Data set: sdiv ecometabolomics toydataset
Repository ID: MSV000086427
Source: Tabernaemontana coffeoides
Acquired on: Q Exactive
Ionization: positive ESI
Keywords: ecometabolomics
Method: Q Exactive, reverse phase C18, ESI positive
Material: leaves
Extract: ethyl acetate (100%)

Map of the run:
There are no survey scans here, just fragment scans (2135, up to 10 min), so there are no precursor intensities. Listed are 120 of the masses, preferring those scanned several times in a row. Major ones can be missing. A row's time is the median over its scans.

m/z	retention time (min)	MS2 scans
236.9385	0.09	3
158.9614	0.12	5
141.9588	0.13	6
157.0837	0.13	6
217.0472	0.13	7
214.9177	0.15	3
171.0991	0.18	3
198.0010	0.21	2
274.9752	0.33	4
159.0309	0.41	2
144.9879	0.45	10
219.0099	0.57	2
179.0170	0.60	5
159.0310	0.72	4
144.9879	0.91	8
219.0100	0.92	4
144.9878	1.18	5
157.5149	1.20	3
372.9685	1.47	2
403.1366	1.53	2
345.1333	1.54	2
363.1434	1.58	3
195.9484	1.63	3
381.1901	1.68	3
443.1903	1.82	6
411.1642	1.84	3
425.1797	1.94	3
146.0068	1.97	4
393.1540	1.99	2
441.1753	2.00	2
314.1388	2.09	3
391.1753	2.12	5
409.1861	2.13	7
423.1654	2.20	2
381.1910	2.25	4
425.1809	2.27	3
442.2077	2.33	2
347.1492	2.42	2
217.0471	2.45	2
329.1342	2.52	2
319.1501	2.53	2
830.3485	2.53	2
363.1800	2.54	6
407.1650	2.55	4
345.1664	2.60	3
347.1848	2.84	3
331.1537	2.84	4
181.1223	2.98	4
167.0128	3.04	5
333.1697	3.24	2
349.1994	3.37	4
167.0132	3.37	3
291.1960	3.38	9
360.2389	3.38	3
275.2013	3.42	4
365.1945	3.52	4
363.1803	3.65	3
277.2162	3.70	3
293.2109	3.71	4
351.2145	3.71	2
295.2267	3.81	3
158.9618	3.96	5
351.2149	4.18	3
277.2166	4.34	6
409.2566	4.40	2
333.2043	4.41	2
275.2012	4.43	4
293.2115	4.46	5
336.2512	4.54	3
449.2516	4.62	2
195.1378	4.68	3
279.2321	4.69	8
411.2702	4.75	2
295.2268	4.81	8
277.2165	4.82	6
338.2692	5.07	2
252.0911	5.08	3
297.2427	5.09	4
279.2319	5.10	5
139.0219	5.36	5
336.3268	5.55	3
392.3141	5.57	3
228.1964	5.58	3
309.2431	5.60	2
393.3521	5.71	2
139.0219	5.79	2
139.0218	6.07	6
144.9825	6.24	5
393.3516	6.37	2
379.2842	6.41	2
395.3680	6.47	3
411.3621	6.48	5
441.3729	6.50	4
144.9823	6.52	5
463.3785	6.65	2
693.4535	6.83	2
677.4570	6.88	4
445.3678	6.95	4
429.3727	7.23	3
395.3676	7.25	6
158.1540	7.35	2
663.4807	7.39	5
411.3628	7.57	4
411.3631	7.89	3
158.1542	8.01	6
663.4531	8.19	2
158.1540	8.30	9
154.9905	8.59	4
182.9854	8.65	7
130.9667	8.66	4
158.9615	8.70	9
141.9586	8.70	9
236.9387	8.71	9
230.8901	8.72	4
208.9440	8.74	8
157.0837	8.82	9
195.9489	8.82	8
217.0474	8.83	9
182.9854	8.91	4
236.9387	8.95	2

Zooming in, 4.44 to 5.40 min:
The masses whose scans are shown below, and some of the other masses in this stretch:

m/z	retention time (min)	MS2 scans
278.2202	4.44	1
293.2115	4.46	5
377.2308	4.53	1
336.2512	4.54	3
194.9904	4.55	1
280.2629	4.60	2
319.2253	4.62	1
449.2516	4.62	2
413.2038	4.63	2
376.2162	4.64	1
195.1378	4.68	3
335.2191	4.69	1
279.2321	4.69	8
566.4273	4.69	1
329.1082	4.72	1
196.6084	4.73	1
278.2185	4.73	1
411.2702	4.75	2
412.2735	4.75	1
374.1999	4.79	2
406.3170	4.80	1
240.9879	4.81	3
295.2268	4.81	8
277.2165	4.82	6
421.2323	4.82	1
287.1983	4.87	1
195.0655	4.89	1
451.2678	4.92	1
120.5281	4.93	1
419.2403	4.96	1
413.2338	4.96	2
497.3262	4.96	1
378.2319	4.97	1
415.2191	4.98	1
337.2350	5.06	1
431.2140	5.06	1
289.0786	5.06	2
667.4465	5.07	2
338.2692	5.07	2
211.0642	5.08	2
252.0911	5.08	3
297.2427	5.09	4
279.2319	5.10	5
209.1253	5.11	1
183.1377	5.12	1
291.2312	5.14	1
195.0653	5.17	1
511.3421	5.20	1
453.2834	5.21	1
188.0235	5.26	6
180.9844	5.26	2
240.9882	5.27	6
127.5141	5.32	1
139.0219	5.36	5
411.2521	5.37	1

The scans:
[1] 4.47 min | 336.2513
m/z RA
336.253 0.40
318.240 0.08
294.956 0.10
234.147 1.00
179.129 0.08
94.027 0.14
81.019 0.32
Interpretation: Ion C18H35NNaO3+, likely [M+Na]+ of C18H35NO3; structure open. This scan alone may not settle the call.
Fragment ions: 336.253 = C18H35NNaO3+ precursor; 318.240 = C18H33NNaO2+ loss of H2O; 234.147 = C12H21NNaO2+ loss of C6H14O; 94.027 = C3H5NNaO+

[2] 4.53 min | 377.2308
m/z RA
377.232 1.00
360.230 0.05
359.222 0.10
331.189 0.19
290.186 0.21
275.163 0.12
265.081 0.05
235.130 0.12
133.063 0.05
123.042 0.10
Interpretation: Ion C20H34NaO5+, likely [M+Na]+ of C20H34O5; structure open.
Fragment ions: 377.232 = C20H34NaO5+ precursor; 359.222 = C20H32NaO4+ loss of H2O; 331.189 = C18H28NaO4+ loss of C2H6O; 235.130 = C12H20NaO3+ loss of C8H14O2; 133.063 = C7H10NaO+; 123.042 = C5H8NaO2+

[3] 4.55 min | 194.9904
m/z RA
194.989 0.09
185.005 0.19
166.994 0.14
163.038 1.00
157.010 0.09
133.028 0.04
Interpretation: Likely calcium adduct ion: CaC6H7N2OS+.

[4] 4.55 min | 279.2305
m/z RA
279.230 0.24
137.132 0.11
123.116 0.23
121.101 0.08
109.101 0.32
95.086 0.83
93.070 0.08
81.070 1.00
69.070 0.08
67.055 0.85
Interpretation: Composition C18H31O2+; not identified further.
Fragment ions: 279.230 = C18H31O2+ precursor; 137.132 = C10H17+ loss of C8H14O2; 123.116 = C9H15+ loss of C9H16O2; 121.101 = C9H13+ loss of C9H18O2; 109.101 = C8H13+ loss of C10H18O2; 95.086 = C7H11+ loss of C11H20O2; 93.070 = C7H9+ loss of C11H22O2; 81.070 = C6H9+ loss of C12H22O2; 69.070 = C5H9+; 67.055 = C5H7+

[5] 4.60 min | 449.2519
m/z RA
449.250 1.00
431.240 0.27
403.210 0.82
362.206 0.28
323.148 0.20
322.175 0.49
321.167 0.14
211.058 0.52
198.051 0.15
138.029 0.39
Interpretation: Ion C23H38NaO7+, likely [M+Na]+ of C23H38O7; structure open. This scan alone may not settle the call.
Fragment ions: 449.250 = C23H38NaO7+ precursor; 431.240 = C23H36NaO6+ loss of H2O; 403.210 = C21H32NaO6+ loss of C2H6O; 321.167 = C16H26NaO5+ loss of C7H12O2; 211.058 = C8H12NaO5+

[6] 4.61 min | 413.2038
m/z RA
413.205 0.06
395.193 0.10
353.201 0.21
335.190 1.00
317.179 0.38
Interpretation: Tentative formulas, best first: C24H27F2N2O2+ 0.15.

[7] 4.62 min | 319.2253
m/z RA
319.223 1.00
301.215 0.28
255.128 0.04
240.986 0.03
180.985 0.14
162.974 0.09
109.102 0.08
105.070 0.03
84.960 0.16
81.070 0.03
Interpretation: Neutral losses: H2O to 301.215. By mass alone: 109.102 C8H13+, 81.070 C6H9+.

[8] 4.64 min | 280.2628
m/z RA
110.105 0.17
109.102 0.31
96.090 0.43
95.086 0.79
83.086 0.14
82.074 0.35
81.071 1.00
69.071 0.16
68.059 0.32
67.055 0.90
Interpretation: Ion formula probably C18H34NO+.
Fragment ions: 109.102 = C8H13+ loss of C10H21NO; 95.086 = C7H11+ loss of C11H23NO; 83.086 = C6H11+ loss of C12H23NO; 81.071 = C6H9+ loss of C12H25NO; 69.071 = C5H9+; 67.055 = C5H7+

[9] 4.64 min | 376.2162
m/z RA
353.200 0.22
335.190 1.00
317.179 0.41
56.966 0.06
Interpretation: Tentative formulas, best first: C18H34NO5S+ 0.23.

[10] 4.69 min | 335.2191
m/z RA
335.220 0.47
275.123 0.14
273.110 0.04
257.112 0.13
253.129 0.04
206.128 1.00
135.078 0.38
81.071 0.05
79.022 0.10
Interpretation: Ion formula probably C20H31O4+. This scan alone may not settle the call. Much of the strong signal is not assigned to this ion.

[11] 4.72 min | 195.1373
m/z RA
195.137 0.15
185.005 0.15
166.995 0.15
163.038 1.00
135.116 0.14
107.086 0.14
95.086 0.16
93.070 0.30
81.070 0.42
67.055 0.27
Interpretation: Composition C12H19O2+; not identified further.
Fragment ions: 195.137 = C12H19O2+ precursor; 135.116 = C10H15+ loss of C2H4O2; 107.086 = C8H11+ loss of C4H8O2; 95.086 = C7H11+ loss of C5H8O2; 93.070 = C7H9+ loss of C5H10O2; 81.070 = C6H9+ loss of C6H10O2; 67.055 = C5H7+ loss of C7H12O2

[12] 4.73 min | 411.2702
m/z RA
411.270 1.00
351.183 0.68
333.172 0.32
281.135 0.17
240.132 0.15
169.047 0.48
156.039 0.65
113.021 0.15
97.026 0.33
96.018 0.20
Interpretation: Ion C21H40NaO6+, likely [M+Na]+ of C21H40O6; structure open.
Fragment ions: 411.270 = C21H40NaO6+ precursor; 281.135 = C13H22NaO5+ loss of C8H18O; 169.047 = C6H10NaO4+; 113.021 = C3H6NaO3+; 97.026 = C3H6NaO2+

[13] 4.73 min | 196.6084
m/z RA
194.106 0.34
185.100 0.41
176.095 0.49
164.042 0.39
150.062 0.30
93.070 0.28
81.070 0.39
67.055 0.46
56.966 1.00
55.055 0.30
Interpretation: No annotation.

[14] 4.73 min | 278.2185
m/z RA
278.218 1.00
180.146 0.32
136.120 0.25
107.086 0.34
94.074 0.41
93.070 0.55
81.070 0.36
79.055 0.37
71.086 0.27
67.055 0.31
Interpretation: Composition C18H29O2+; not identified further. The selected precursor is its M+1 isotope peak.

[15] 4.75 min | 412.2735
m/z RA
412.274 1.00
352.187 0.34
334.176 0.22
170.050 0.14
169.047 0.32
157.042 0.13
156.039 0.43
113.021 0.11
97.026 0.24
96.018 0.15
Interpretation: Ion formula probably C21H40NaO6+. The selected precursor is its M+1 isotope peak.

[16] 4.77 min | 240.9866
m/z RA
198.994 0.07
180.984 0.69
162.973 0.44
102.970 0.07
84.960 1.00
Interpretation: Likely inorganic or metal-containing ion.

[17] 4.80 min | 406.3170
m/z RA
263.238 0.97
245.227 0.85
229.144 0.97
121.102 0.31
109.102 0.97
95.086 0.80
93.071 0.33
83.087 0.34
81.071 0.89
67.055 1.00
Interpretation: Comes out with scan 12, and the two masses fit one molecule, C21H40O6, as [M+Na]+ there and [M+NH4]+ here. That would make the ion C21H44NO6+.
Fragment ions: 263.238 = C18H31O+; 245.227 = C18H29+; 121.102 = C9H13+; 109.102 = C8H13+; 95.086 = C7H11+; 93.071 = C7H9+; 83.087 = C6H11+; 81.071 = C6H9+; 67.055 = C5H7+

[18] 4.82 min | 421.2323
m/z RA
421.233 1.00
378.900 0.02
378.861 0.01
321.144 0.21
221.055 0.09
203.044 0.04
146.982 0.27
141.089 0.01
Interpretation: Ion C18H39NaO7P+, likely [M+Na]+ of C18H39O7P; structure open.
Structure candidates for C18H39O7P [M+Na]+, most likely first: Tri(butoxyethyl)phosphate, CCCCOCCOP(=O)(OCCOCCCC)OCCOCCCC 0.17; something else 0.83
Fragment ions: 421.233 = C18H39NaO7P+ precursor; 321.144 = C12H27NaO6P+ loss of C6H12O; 221.055 = C6H15NaO5P+; 203.044 = C6H13NaO4P+; 146.982 = C2H5NaO4P+; 141.089 = C6H14NaO2+

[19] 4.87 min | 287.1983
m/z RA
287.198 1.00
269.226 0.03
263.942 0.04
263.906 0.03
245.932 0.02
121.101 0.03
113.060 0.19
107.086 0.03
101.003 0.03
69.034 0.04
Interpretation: By mass alone: 107.086 C8H11+. Tentative formulas, best first: C19H27O2+ 0.10.

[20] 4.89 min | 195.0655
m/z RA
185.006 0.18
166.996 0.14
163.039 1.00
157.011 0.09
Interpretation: [M+H]+ of C10H10O4, probably Dimethyl phthalate, COC(=O)c1ccccc1C(=O)OC. Class: Benzene and substituted derivatives.
Structure candidates for C10H10O4 [M+H]+, most likely first: Dimethyl phthalate, COC(=O)c1ccccc1C(=O)OC 0.72; something else 0.28
Fragment ions: 163.039 = C9H7O3+ loss of CH4O

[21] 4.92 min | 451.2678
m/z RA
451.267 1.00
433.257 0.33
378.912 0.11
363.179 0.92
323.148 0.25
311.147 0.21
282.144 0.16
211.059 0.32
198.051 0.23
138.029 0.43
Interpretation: Neutral losses: H2O to 433.257. Tentative formulas, best first: C23H40NaO7+ 0.80. If right, neutral C23H40O7, [M+Na]+. If C23H40NaO7+: fragments: 433.257 C23H38NaO6+, 363.179 C18H28NaO6+, 323.148 C15H24NaO6+, 211.059 C8H12NaO5+.

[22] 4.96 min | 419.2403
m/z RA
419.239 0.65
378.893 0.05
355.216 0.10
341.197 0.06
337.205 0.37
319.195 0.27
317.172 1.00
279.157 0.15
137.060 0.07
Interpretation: Ion C22H36NaO6+, likely [M+Na]+ of C22H36O6; structure open.
Fragment ions: 419.239 = C22H36NaO6+ precursor; 355.216 = C19H31O6+ loss of C3H5Na; 337.205 = C19H29O5+ loss of C3H7NaO; 317.172 = C17H26NaO4+ loss of C5H10O2; 279.157 = C14H24NaO4+ loss of C8H12O2; 137.060 = C8H9O2+

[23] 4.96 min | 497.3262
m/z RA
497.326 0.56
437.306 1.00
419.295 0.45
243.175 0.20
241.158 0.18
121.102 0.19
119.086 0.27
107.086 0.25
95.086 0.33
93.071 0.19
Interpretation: Composition C31H45O5+; not identified further.
Fragment ions: 497.326 = C31H45O5+ precursor; 437.306 = C29H41O3+ loss of C2H4O2; 419.295 = C29H39O2+ loss of C2H6O3; 243.175 = C17H23O+; 241.158 = C17H21O+; 121.102 = C9H13+; 119.086 = C9H11+; 107.086 = C8H11+; 95.086 = C7H11+; 93.071 = C7H9+

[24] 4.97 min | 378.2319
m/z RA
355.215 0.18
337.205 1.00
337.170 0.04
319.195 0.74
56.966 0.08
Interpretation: Tentative formulas, best first: C18H36NO5S+ 0.37.

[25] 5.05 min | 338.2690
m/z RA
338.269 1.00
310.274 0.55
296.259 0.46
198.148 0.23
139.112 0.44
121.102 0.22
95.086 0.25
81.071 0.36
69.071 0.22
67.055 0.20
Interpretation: Composition C20H36NO3+; not identified further.
Fragment ions: 338.269 = C20H36NO3+ precursor; 310.274 = C19H36NO2+ loss of CO; 296.259 = C18H34NO2+ loss of C2H2O; 198.148 = C11H20NO2+ loss of C9H16O; 139.112 = C9H15O+ loss of C11H21NO2; 121.102 = C9H13+; 95.086 = C7H11+; 81.071 = C6H9+; 69.071 = C5H9+; 67.055 = C5H7+

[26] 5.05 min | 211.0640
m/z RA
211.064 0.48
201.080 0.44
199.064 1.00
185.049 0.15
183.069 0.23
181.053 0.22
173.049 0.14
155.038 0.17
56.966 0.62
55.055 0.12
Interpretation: Likely calcium adduct ion: CaC9H15O3+.

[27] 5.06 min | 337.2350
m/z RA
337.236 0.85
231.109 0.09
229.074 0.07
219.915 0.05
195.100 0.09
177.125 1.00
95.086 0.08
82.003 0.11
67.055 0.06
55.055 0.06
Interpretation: Ion C18H34NaO4+, likely [M+Na]+ of C18H34O4; structure open. This scan alone may not settle the call.
Fragment ions: 337.236 = C18H34NaO4+ precursor; 195.100 = C9H16NaO3+ loss of C9H18O; 177.125 = C10H18NaO+ loss of C8H16O3; 95.086 = C7H11+; 67.055 = C5H7+; 55.055 = C4H7+

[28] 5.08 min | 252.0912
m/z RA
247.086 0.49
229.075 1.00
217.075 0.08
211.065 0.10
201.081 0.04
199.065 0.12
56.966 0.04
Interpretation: Likely metal adduct ion.

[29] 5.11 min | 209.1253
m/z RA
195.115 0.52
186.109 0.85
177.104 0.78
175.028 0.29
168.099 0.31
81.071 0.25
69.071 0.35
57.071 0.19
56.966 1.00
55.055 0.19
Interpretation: By mass alone: 81.071 C6H9+, 69.071 C5H9+, 57.071 C4H9+, 55.055 C4H7+.

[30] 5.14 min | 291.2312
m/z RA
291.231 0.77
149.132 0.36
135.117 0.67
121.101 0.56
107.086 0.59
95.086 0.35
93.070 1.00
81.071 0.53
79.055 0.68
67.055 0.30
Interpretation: Composition C19H31O2+; not identified further. Class: Fatty Acyls.
Fragment ions: 291.231 = C19H31O2+ precursor; 149.132 = C11H17+ loss of C8H14O2; 135.117 = C10H15+ loss of C9H16O2; 121.101 = C9H13+ loss of C10H18O2; 107.086 = C8H11+ loss of C11H20O2; 95.086 = C7H11+ loss of C12H20O2; 93.070 = C7H9+ loss of C12H22O2; 81.071 = C6H9+; 79.055 = C6H7+; 67.055 = C5H7+

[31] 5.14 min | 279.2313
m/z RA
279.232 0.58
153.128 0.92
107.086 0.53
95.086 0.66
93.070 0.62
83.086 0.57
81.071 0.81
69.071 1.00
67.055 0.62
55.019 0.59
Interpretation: Composition C18H31O2+; not identified further.
Fragment ions: 279.232 = C18H31O2+ precursor; 153.128 = C10H17O+ loss of C8H14O; 107.086 = C8H11+ loss of C10H20O2; 95.086 = C7H11+ loss of C11H20O2; 93.070 = C7H9+ loss of C11H22O2; 83.086 = C6H11+ loss of C12H20O2; 81.071 = C6H9+ loss of C12H22O2; 69.071 = C5H9+; 67.055 = C5H7+; 55.019 = C3H3O+

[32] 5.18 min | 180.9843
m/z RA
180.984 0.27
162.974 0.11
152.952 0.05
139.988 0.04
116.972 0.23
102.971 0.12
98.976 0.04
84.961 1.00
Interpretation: Likely inorganic or metal-containing ion.

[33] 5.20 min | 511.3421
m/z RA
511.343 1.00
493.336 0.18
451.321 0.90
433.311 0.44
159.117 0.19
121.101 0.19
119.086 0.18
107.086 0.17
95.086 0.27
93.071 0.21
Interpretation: Composition C32H47O5+; not identified further.
Fragment ions: 511.343 = C32H47O5+ precursor; 493.336 = C32H45O4+ loss of H2O; 451.321 = C30H43O3+ loss of C2H4O2; 433.311 = C30H41O2+ loss of C2H6O3; 159.117 = C12H15+; 121.101 = C9H13+; 119.086 = C9H11+; 107.086 = C8H11+; 95.086 = C7H11+; 93.071 = C7H9+

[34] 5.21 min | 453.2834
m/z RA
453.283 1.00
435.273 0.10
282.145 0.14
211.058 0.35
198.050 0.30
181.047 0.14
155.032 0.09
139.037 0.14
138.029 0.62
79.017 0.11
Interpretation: Ion C23H42NaO7+, likely [M+Na]+ of C23H42O7; structure open.
Fragment ions: 453.283 = C23H42NaO7+ precursor; 435.273 = C23H40NaO6+ loss of H2O; 211.058 = C8H12NaO5+; 181.047 = C7H10NaO4+; 155.032 = C5H8NaO4+; 139.037 = C5H8NaO3+; 79.017 = C3H4NaO+

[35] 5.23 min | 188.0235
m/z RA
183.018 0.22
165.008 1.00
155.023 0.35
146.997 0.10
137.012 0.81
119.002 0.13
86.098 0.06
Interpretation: Likely calcium adduct ion: CaC5H10NO4+.

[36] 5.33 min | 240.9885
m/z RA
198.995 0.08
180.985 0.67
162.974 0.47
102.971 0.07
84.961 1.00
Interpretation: Likely inorganic or metal-containing ion.

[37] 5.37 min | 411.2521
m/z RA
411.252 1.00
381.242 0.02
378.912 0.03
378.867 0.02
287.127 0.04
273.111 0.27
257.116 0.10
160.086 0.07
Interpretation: Ion formula probably C24H36NaO4+. This ion alone may not settle the call.
Fragment ions: 411.252 = C24H36NaO4+ precursor; 381.242 = C23H34NaO3+ loss of CH2O; 273.111 = C14H18NaO4+ loss of C10H18; 257.116 = C14H18NaO3+ loss of C10H18O

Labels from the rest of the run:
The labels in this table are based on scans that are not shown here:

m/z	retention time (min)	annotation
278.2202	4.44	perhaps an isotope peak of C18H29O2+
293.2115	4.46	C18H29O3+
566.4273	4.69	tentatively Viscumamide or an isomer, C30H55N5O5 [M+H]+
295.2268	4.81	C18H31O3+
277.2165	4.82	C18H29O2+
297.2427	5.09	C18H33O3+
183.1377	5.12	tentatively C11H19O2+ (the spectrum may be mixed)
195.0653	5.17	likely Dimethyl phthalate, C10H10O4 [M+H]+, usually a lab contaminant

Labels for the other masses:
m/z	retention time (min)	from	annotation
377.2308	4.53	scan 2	probably C20H34O5 [M+Na]+
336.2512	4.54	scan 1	probably C18H35NO3 [M+Na]+
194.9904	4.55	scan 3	probably a calcium adduct ion
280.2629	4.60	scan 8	tentatively C18H34NO+
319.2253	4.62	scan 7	not assigned
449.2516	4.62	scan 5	probably C23H38O7 [M+Na]+
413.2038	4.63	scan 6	not assigned
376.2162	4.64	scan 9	not assigned
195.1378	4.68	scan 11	C12H19O2+
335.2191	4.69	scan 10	tentatively C20H31O4+ (the spectrum may be mixed)
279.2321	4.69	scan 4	C18H31O2+
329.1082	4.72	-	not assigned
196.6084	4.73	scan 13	not assigned
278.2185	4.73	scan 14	perhaps an isotope peak of C18H29O2+
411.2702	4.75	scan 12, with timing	probably [M+Na]+ of the molecule that gives 406.3170 (C21H40O6)
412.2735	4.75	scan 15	perhaps an isotope peak of C21H40NaO6+
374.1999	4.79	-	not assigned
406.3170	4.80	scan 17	probably C21H40O6 [M+NH4]+
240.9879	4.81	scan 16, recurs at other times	probably an inorganic or metal-containing ion (perhaps background, or a peak's tail)
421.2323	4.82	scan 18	probably C18H39O7P [M+Na]+
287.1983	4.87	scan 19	not assigned
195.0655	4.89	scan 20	likely Dimethyl phthalate, C10H10O4 [M+H]+, usually a lab contaminant
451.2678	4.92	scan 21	not assigned
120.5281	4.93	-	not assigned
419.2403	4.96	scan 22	probably C22H36O6 [M+Na]+
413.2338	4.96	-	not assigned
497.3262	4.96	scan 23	C31H45O5+
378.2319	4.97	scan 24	not assigned
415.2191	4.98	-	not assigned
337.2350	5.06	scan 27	probably C18H34O4 [M+Na]+
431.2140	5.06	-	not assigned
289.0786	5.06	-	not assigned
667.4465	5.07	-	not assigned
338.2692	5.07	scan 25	C20H36NO3+
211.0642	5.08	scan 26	probably a calcium adduct ion
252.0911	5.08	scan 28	probably a metal adduct ion
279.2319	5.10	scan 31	C18H31O2+
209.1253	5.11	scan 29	not assigned
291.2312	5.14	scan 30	C19H31O2+
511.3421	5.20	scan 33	C32H47O5+
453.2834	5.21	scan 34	probably C23H42O7 [M+Na]+
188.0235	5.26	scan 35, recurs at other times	probably a calcium adduct ion (perhaps background, or a peak's tail)
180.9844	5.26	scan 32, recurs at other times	probably an inorganic or metal-containing ion (perhaps background, or a peak's tail)
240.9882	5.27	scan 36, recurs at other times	probably an inorganic or metal-containing ion (perhaps background, or a peak's tail)
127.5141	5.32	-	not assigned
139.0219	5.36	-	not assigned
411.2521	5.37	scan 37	tentatively C24H36NaO4+

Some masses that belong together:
- At 4.80 min, 2 masses probably come from one molecule, C21H40O6: 406.3170 [M+NH4]+ and 411.2702 [M+Na]+.